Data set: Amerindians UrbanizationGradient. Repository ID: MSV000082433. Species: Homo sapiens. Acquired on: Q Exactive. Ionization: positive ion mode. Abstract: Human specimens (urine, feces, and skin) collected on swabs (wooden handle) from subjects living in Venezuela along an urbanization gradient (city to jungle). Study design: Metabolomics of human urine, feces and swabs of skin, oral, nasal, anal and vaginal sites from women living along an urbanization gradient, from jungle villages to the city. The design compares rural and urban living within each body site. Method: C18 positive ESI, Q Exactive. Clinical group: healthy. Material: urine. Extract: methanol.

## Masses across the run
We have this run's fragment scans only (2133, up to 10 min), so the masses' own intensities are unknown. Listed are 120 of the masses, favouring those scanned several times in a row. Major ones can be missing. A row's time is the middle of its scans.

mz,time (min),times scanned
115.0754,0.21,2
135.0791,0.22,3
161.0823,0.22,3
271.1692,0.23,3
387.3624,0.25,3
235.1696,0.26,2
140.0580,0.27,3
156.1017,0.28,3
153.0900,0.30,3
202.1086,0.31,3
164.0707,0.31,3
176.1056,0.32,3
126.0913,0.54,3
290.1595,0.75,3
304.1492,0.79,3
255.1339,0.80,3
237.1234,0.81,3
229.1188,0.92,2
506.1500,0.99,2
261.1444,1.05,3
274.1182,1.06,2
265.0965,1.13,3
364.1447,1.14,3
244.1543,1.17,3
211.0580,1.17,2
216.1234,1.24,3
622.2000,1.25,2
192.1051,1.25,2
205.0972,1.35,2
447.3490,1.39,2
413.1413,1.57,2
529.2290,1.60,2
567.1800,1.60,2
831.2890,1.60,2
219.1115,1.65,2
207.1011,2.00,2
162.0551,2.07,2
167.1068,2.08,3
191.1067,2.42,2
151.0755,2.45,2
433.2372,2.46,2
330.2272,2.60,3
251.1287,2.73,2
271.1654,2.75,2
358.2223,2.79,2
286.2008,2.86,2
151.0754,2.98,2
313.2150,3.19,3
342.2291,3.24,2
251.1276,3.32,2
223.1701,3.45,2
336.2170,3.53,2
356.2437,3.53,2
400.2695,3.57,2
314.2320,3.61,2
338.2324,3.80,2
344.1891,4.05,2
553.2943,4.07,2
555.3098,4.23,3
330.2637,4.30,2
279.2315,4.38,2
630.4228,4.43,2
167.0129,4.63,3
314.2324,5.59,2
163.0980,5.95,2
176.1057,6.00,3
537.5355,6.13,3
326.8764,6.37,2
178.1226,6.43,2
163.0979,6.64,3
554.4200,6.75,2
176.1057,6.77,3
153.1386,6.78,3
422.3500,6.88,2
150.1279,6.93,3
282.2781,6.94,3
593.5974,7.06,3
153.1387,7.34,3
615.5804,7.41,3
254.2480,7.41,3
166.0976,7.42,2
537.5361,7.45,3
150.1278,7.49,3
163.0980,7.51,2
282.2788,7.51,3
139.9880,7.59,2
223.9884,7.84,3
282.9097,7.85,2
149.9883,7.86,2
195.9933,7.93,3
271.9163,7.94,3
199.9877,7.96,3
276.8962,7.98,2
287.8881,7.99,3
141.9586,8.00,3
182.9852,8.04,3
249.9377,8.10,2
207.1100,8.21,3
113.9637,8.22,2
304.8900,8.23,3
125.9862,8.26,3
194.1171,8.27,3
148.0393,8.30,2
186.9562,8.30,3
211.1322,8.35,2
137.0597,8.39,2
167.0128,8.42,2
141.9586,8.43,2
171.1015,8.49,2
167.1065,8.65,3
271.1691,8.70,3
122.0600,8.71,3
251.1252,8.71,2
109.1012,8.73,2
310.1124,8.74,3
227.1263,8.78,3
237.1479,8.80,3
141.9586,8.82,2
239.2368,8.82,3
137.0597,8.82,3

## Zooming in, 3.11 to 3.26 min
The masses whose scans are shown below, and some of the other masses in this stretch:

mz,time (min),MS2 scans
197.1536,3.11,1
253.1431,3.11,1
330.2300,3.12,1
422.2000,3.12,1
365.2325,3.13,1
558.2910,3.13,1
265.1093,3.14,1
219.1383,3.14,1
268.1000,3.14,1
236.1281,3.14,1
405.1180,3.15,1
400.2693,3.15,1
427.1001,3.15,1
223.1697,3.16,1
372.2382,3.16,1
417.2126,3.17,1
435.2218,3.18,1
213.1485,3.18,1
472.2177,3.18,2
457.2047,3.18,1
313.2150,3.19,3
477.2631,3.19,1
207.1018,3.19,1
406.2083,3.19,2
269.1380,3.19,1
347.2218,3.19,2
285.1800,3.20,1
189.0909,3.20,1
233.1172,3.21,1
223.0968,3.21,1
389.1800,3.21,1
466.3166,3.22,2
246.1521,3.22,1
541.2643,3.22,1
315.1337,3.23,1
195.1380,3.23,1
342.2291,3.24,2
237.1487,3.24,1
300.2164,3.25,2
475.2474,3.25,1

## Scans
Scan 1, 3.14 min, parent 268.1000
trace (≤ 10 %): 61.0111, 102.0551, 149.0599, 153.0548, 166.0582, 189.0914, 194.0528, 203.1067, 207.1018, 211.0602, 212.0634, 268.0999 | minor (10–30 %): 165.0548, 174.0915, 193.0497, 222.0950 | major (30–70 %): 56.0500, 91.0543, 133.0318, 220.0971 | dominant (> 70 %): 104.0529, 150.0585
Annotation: [M+H]+ of C13H17NO3S; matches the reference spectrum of CSCCC(NC(=O)Cc1ccccc1)C(=O)O.
Peak assignments:
  56.0500 C3H6N+
  61.0111 C2H5S+
  91.0543 C7H7+ benzyl/tropylium
  102.0551 C4H8NO2+
  104.0529 C4H10NS+
  133.0318 C5H9O2S+ (*C(CCSC)C(=O)O)
  150.0585 C5H12NO2S+ (*NC(CCSC)C(=O)O)
  174.0915 C11H12NO+ loss of C2H6O2S
  220.0971 C12H14NO3+ loss of CH4S
  222.0950 C12H16NOS+ loss of CH2O2
  268.0999 C13H18NO3S+ (precursor)

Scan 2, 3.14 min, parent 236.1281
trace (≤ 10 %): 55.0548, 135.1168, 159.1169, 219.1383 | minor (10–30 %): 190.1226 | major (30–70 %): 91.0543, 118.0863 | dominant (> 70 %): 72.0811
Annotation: C13H17NO3, [M+H]+, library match (level 2). SMILES CC(C)C(NC(=O)Cc1ccccc1)C(=O)O.
Peak assignments:
  55.0548 C4H7+
  72.0811 C4H10N+ valine immonium
  91.0543 C7H7+ benzyl/tropylium
  118.0863 C5H12NO2+ (*NC(C(=O)O)C(C)C)
  190.1226 C12H16NO+ loss of CH2O2

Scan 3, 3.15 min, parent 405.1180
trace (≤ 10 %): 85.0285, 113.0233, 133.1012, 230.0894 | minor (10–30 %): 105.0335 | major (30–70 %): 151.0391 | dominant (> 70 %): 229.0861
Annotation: Ion C20H21O9+, likely [M+H]+ of C20H20O9; structure open.
Candidates for C20H20O9 [M+H]+, with the chance of each:
  COc1ccc(C(=O)c2ccccc2)c(OC2OC(C(=O)O)C(O)C(O)C2O)c1 (in silico): 20%
  something else: 80%
Peak assignments:
  105.0335 C7H5O+
  151.0391 C8H7O3+
  229.0861 C14H13O3+

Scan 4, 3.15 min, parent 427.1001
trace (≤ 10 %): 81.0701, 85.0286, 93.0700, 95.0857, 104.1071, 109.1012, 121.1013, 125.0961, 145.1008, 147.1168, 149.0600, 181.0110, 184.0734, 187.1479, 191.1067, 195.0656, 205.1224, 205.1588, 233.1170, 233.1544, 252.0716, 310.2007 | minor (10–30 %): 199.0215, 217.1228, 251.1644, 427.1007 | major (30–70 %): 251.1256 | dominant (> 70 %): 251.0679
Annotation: Appears at about the same time as scan 3, and the two masses fit one molecule, C20H20O9, as [M+H]+ there and [M+Na]+ here. So this ion is probably C20H20NaO9+.
Candidates for C20H20O9 [M+Na]+, with the chance of each:
  Resveratrol-3-O-glucuronide, O=C(O)C1OC(Oc2cc(O)cc(C=Cc3ccc(O)cc3)c2)C(O)C(O)C1O: 24%
  Resveratrol 4'-O-glucuronide, O=C(O)C1OC(Oc2ccc(C=Cc3cc(O)cc(O)c3)cc2)C(O)C(O)C1O: 23%
  O=C(c1ccccc1)C(O)c1ccccc1OC1OC(C(=O)O)C(O)C(O)C1O: 3%
  something else: 50%
Peak assignments:
  85.0286 C4H5O2+
  125.0961 C8H13O+
  149.0600 C9H9O2+
  181.0110 C6H6NaO5+
  191.1067 C12H15O2+
  199.0215 C6H8NaO6+
  217.1228 C14H17O2+
  233.1170 C14H17O3+
  251.0679 C14H12NaO3+
  427.1007 C20H20NaO9+ (precursor)

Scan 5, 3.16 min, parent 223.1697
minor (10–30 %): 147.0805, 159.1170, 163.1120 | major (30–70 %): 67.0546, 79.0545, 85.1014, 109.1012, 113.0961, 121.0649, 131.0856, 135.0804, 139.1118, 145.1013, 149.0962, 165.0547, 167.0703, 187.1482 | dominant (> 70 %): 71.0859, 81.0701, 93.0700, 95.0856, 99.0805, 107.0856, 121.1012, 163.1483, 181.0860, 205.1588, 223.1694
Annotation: The ion is C14H23O2+.
Peak assignments:
  67.0546 C5H7+
  71.0859 C5H11+
  79.0545 C6H7+
  81.0701 C6H9+
  85.1014 C6H13+
  93.0700 C7H9+
  95.0856 C7H11+
  99.0805 C6H11O+
  107.0856 C8H11+
  109.1012 C8H13+
  113.0961 C7H13O+
  121.0649 C8H9O+
  121.1012 C9H13+
  135.0804 C9H11O+ loss of C5H12O
  139.1118 C9H15O+ loss of C5H8O
  145.1013 C11H13+
  149.0962 C10H13O+ loss of C4H10O
  159.1170 C12H15+
  163.1120 C11H15O+ loss of C3H8O
  163.1483 C12H19+ loss of C2H4O2
  187.1482 C14H19+ loss of 2 H2O
  205.1588 C14H21O+ loss of H2O
  223.1694 C14H23O2+ (precursor)

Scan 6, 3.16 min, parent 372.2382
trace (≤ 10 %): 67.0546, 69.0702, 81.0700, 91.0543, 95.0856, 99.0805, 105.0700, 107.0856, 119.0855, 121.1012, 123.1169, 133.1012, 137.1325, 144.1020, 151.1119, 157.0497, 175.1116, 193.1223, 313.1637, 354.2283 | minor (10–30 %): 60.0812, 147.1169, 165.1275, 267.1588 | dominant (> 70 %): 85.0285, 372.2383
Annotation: CAR 12:2;O2, C19H33NO6, [M+H]+; acylcarnitine by its class-specific fragments. Only the carbons, unsaturation and extra oxygens of the chain are known.
Peak assignments:
  60.0812 C3H10N+
  81.0700 C6H9+
  85.0285 C4H5O2+
  121.1012 C9H13+
  123.1169 C9H15+
  144.1020 C7H14NO2+
  147.1169 C11H15+
  165.1275 C11H17O+
  267.1588 C15H23O4+
  372.2383 C19H34NO6+ (precursor)

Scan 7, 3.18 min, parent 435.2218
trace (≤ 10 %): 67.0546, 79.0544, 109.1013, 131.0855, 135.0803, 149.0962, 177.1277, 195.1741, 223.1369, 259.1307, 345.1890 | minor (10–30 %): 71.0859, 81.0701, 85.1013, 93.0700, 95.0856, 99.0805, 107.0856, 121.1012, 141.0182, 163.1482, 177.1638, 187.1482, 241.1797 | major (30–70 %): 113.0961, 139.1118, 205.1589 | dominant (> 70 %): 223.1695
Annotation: Ion C20H35O10+, likely [M+H]+ of C20H34O10; structure open.
Peak assignments:
  67.0546 C5H7+
  71.0859 C5H11+
  79.0544 C6H7+
  81.0701 C6H9+
  85.1013 C6H13+
  93.0700 C7H9+
  95.0856 C7H11+
  99.0805 C6H11O+
  107.0856 C8H11+
  109.1013 C8H13+
  113.0961 C7H13O+
  121.1012 C9H13+
  131.0855 C10H11+
  135.0803 C9H11O+
  139.1118 C9H15O+
  141.0182 C6H5O4+
  149.0962 C10H13O+
  163.1482 C12H19+
  177.1277 C12H17O+
  177.1638 C13H21+
  187.1482 C14H19+
  195.1741 C13H23O+
  205.1589 C14H21O+
  223.1695 C14H23O2+
  241.1797 C14H25O3+

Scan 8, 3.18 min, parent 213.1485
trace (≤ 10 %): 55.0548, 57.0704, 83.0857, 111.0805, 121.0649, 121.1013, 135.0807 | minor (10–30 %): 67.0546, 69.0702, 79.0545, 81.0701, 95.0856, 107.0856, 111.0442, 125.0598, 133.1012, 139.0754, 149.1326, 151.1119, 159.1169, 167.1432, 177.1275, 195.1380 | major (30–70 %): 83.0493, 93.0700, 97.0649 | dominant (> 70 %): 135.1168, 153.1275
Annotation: The ion is C12H21O3+.
Peak assignments:
  55.0548 C4H7+
  57.0704 C4H9+
  67.0546 C5H7+
  69.0702 C5H9+
  79.0545 C6H7+
  81.0701 C6H9+
  83.0493 C5H7O+
  83.0857 C6H11+
  93.0700 C7H9+
  95.0856 C7H11+
  97.0649 C6H9O+
  107.0856 C8H11+
  111.0442 C6H7O2+
  111.0805 C7H11O+
  121.1013 C9H13+ loss of C3H8O3
  125.0598 C7H9O2+ loss of C5H12O
  133.1012 C10H13+
  135.0807 C9H11O+
  135.1168 C10H15+ loss of C2H6O3
  139.0754 C8H11O2+ loss of C4H10O
  149.1326 C11H17+ loss of CH2O2 + H2O
  151.1119 C10H15O+ loss of C2H6O2
  153.1275 C10H17O+ loss of C2H4O2
  159.1169 C12H15+ loss of 3 H2O
  167.1432 C11H19O+ loss of CH2O2
  177.1275 C12H17O+ loss of 2 H2O
  195.1380 C12H19O2+ loss of H2O

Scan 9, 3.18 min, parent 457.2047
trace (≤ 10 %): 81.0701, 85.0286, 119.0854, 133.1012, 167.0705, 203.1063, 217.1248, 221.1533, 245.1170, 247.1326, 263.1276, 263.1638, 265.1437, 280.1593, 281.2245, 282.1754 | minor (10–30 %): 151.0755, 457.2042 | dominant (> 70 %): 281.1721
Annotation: Elutes with scan 7, and the two masses fit one molecule, C20H34O10, as [M+H]+ there and [M+Na]+ here. The ion is then C20H34NaO10+.
Peak assignments:
  151.0755 C9H11O2+
  247.1326 C15H19O3+
  281.1721 C14H26NaO4+
  457.2042 C20H34NaO10+ (precursor)

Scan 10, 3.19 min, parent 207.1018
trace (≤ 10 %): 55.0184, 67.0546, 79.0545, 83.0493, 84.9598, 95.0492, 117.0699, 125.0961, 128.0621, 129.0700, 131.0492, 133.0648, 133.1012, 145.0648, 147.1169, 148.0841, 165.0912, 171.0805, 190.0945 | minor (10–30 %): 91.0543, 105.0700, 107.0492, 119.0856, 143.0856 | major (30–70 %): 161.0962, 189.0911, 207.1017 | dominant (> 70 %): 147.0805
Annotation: The ion is C12H15O3+. Possibly formed in the source.
Peak assignments:
  55.0184 C3H3O+
  83.0493 C5H7O+
  91.0543 C7H7+
  95.0492 C6H7O+
  105.0700 C8H9+
  107.0492 C7H7O+
  117.0699 C9H9+ loss of C3H6O3
  119.0856 C9H11+ loss of C3H4O3
  129.0700 C10H9+ loss of C2H6O3
  131.0492 C9H7O+ loss of C3H8O2
  133.1012 C10H13+ loss of C2H2O3
  143.0856 C11H11+ loss of CH2O2 + H2O
  145.0648 C10H9O+ loss of C2H6O2
  147.0805 C10H11O+ loss of C2H4O2
  161.0962 C11H13O+ loss of CH2O2
  171.0805 C12H11O+ loss of 2 H2O
  189.0911 C12H13O2+ loss of H2O
  207.1017 C12H15O3+ (precursor)

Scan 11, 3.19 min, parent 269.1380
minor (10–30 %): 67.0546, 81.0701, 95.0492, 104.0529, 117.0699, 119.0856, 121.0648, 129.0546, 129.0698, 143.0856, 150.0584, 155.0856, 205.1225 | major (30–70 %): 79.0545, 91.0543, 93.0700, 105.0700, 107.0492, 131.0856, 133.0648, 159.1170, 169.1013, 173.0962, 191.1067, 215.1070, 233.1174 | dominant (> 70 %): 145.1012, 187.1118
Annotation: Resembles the [M+H]+ spectrum of Verrucarol (CC1=CC2OC3CC(O)C(C)(C2(CO)CC1)C31CO1, m/z 267.1591); the precursor differs by +O -CH2. (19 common, 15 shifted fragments) Formula C14H20O5, [M+H]+. Treat the relationship as a lead only.
Peak assignments:
  67.0546 C5H7+
  79.0545 C6H7+
  81.0701 C6H9+
  91.0543 C7H7+
  93.0700 C7H9+
  95.0492 C6H7O+
  105.0700 C8H9+
  107.0492 C7H7O+
  119.0856 C9H11+
  121.0648 C8H9O+
  129.0546 C6H9O3+
  129.0698 C10H9+
  131.0856 C10H11+
  133.0648 C9H9O+
  143.0856 C11H11+
  145.1012 C11H13+
  155.0856 C12H11+
  159.1170 C12H15+
  169.1013 C13H13+
  173.0962 C12H13O+
  187.1118 C13H15O+
  191.1067 C12H15O2+ loss of C2H6O3
  205.1225 C13H17O2+ loss of CH2O2 + H2O
  215.1070 C14H15O2+ loss of 3 H2O
  233.1174 C14H17O3+ loss of 2 H2O

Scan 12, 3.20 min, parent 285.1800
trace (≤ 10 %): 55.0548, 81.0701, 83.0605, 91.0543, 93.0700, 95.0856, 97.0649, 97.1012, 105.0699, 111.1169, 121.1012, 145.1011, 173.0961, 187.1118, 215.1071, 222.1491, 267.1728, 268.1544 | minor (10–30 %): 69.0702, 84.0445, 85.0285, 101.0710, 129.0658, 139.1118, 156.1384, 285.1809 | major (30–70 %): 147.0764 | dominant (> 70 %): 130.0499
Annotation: The ion is C14H25N2O4+.
Peak assignments:
  69.0702 C5H9+
  83.0605 C4H7N2+
  84.0445 C4H6NO+
  85.0285 C4H5O2+
  97.0649 C6H9O+
  101.0710 C4H9N2O+
  111.1169 C8H15+
  129.0658 C5H9N2O2+
  130.0499 C5H8NO3+
  139.1118 C9H15O+
  147.0764 C5H11N2O3+
  156.1384 C9H18NO+
  268.1544 C14H22NO4+ loss of NH3
  285.1809 C14H25N2O4+ (precursor)

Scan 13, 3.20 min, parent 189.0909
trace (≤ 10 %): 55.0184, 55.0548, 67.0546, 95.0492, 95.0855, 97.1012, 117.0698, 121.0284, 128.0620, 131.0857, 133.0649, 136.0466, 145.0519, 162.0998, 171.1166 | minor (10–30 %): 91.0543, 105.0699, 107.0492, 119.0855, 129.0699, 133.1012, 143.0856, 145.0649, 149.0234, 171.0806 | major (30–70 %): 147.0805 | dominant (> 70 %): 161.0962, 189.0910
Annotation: The ion is C12H13O2+.
Peak assignments:
  55.0184 C3H3O+
  67.0546 C5H7+
  91.0543 C7H7+ loss of C5H6O2
  95.0492 C6H7O+ loss of C6H6O
  105.0699 C8H9+ loss of C4H4O2
  107.0492 C7H7O+ loss of C5H6O
  117.0698 C9H9+ loss of C3H4O2
  119.0855 C9H11+ loss of C3H2O2
  121.0284 C7H5O2+ loss of C5H8
  129.0699 C10H9+ loss of C2H4O2
  133.0649 C9H9O+ loss of C3H4O
  133.1012 C10H13+ loss of C2O2
  143.0856 C11H11+ loss of CH2O2
  145.0649 C10H9O+ loss of C2H4O
  147.0805 C10H11O+ loss of C2H2O
  161.0962 C11H13O+ loss of CO
  171.0806 C12H11O+ loss of H2O
  189.0910 C12H13O2+ (precursor)

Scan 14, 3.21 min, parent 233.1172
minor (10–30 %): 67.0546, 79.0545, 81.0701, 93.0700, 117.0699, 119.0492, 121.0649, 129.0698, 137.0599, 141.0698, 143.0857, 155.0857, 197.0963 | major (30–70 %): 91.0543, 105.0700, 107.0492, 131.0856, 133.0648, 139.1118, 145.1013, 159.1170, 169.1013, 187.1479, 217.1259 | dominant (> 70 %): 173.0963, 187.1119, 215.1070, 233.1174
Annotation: Elutes with scan 11, and together they fit one molecule, C14H20O5, as [M+H]+ there and [M+H-2H2O]+ here. The ion is then C14H17O3+.
Peak assignments:
  67.0546 C5H7+
  79.0545 C6H7+
  81.0701 C6H9+
  91.0543 C7H7+
  93.0700 C7H9+
  105.0700 C8H9+
  107.0492 C7H7O+
  117.0699 C9H9+
  121.0649 C8H9O+
  129.0698 C10H9+
  131.0856 C10H11+
  133.0648 C9H9O+
  137.0599 C8H9O2+ loss of C6H8O
  141.0698 C11H9+ loss of C3H8O3
  143.0857 C11H11+ loss of C3H6O3
  145.1013 C11H13+ loss of C3H4O3
  155.0857 C12H11+ loss of C2H6O3
  159.1170 C12H15+ loss of C2H2O3
  169.1013 C13H13+ loss of CH2O2 + H2O
  173.0963 C12H13O+ loss of C2H4O2
  187.1119 C13H15O+ loss of CH2O2
  197.0963 C14H13O+ loss of 2 H2O
  215.1070 C14H15O2+ loss of H2O
  233.1174 C14H17O3+ (precursor)

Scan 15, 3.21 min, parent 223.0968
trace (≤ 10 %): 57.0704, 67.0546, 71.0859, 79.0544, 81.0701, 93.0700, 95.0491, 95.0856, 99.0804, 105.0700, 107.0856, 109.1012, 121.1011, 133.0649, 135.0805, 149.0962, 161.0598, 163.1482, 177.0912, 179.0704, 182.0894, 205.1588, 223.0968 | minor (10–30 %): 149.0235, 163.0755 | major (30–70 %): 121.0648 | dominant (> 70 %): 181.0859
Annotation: The ion is C12H15O4+. Possibly formed in the source.
Peak assignments:
  93.0700 C7H9+
  95.0856 C7H11+
  107.0856 C8H11+
  121.0648 C8H9O+
  135.0805 C9H11O+ loss of C3H4O3
  149.0235 C8H5O3+ loss of C4H10O
  163.0755 C10H11O2+ loss of C2H4O2
  177.0912 C11H13O2+ loss of CH2O2
  179.0704 C10H11O3+ loss of C2H4O
  181.0859 C10H13O3+ loss of C2H2O
  223.0968 C12H15O4+ (precursor)

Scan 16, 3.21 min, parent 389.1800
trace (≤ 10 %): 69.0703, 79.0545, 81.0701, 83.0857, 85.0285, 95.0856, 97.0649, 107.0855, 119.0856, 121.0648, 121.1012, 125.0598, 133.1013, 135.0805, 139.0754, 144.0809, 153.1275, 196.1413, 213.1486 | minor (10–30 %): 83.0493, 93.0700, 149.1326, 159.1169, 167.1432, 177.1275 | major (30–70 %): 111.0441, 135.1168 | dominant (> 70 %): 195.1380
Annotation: The ion is C18H29O9+.
Peak assignments:
  69.0703 C5H9+
  79.0545 C6H7+
  81.0701 C6H9+
  83.0493 C5H7O+
  83.0857 C6H11+
  85.0285 C4H5O2+
  93.0700 C7H9+
  95.0856 C7H11+
  97.0649 C6H9O+
  107.0855 C8H11+
  111.0441 C6H7O2+
  119.0856 C9H11+
  121.0648 C8H9O+
  121.1012 C9H13+
  125.0598 C7H9O2+
  133.1013 C10H13+
  135.0805 C9H11O+
  135.1168 C10H15+
  139.0754 C8H11O2+
  149.1326 C11H17+
  153.1275 C10H17O+
  159.1169 C12H15+
  167.1432 C11H19O+
  177.1275 C12H17O+
  195.1380 C12H19O2+
  213.1486 C12H21O3+

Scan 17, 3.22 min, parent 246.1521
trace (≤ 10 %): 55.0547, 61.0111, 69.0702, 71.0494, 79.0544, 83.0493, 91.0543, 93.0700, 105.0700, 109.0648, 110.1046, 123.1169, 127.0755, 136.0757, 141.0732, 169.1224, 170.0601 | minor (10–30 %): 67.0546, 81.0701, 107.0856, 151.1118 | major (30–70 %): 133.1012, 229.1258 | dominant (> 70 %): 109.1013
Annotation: The ion is C12H24NO2S+.
Peak assignments:
  61.0111 C2H5S+
  67.0546 C5H7+
  69.0702 C5H9+
  81.0701 C6H9+
  91.0543 C7H7+
  93.0700 C7H9+
  105.0700 C8H9+
  107.0856 C8H11+
  109.1013 C8H13+
  123.1169 C9H15+
  133.1012 C10H13+
  151.1118 C10H15O+
  229.1258 C12H21O2S+ loss of NH3

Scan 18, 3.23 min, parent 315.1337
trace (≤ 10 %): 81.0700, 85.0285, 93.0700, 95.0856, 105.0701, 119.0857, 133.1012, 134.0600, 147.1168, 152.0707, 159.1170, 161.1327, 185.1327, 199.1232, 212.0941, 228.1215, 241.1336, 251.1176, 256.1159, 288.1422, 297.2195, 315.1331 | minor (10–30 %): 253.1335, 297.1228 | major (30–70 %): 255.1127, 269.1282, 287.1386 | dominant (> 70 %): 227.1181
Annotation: Ion C17H19N2O4+, likely [M+H]+ of C17H18N2O4; structure open.
Candidates for C17H18N2O4 [M+H]+, with the chance of each:
  C=CC1=C(C)C(=O)NC1=Cc1[nH]c(C=O)c(CCC(=O)O)c1C: 27%
  C=CC1=C(C)C(=Cc2[nH]c(C=O)c(CCC(=O)O)c2C)NC1=O: 6%
  something else: 67%
Peak assignments:
  81.0700 C6H9+
  85.0285 C4H5O2+
  93.0700 C7H9+
  95.0856 C7H11+
  133.1012 C10H13+
  134.0600 C8H8NO+
  152.0707 C8H10NO2+
  199.1232 C13H15N2+
  227.1181 C14H15N2O+ loss of C3H4O3
  241.1336 C15H17N2O+ loss of C2H2O3
  253.1335 C16H17N2O+ loss of CH2O3
  255.1127 C15H15N2O2+ loss of C2H4O2
  269.1282 C16H17N2O2+ loss of CH2O2
  287.1386 C16H19N2O3+ loss of CO
  297.1228 C17H17N2O3+ loss of H2O
  315.1331 C17H19N2O4+ (precursor)

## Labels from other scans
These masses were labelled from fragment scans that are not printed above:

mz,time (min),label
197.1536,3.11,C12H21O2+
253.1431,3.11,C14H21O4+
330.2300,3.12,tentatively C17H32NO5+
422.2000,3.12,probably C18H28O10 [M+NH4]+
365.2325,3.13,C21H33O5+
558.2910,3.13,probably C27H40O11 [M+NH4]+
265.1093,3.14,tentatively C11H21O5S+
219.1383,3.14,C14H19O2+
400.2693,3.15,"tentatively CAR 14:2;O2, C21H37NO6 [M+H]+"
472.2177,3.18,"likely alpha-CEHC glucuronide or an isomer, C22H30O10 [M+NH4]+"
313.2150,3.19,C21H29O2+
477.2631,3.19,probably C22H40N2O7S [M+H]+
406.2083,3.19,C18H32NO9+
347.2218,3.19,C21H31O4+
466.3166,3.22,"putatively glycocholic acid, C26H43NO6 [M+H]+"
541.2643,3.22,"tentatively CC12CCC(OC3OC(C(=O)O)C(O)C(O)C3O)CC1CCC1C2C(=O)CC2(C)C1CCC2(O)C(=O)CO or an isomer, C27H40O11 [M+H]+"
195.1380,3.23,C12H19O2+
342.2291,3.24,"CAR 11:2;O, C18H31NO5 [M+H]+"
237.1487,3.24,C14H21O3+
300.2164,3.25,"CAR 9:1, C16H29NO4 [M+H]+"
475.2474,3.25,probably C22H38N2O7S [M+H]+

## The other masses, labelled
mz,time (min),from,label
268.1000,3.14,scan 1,"putatively CSCCC(NC(=O)Cc1ccccc1)C(=O)O, C13H17NO3S [M+H]+"
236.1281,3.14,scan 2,"putatively CC(C)C(NC(=O)Cc1ccccc1)C(=O)O, C13H17NO3 [M+H]+"
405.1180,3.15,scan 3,probably C20H20O9 [M+H]+
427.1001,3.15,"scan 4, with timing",probably [M+Na]+ of the molecule that gives 405.1180 (C20H20O9)
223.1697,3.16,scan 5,C14H23O2+
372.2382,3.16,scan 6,"CAR 12:2;O2, C19H33NO6 [M+H]+"
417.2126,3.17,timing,probably [M+H-H2O]+ of the molecule that gives 435.2218 (C20H34O10)
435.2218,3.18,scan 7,probably C20H34O10 [M+H]+
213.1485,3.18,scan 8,C12H21O3+
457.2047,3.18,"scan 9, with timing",probably [M+Na]+ of the molecule that gives 435.2218 (C20H34O10)
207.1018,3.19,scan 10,C12H15O3+
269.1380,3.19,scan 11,probably C14H20O5 [M+H]+
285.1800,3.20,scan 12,C14H25N2O4+
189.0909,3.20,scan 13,C12H13O2+
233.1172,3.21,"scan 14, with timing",probably [M+H-2H2O]+ of the molecule that gives 269.1380 (C14H20O5)
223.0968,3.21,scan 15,C12H15O4+
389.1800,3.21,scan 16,C18H29O9+
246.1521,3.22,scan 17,C12H24NO2S+
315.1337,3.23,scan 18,probably C17H18N2O4 [M+H]+

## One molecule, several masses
- At 3.15 min, 2 masses probably come from one molecule, C20H20O9: 405.1180 [M+H]+ and 427.1001 [M+Na]+.
- At 3.18 min, 3 masses probably come from one molecule, C20H34O10: 435.2218 [M+H]+, 457.2047 [M+Na]+ and 417.2126 [M+H-H2O]+.
- At 3.19 min, 2 masses probably come from one molecule, C14H20O5: 269.1380 [M+H]+ and 233.1172 [M+H-2H2O]+.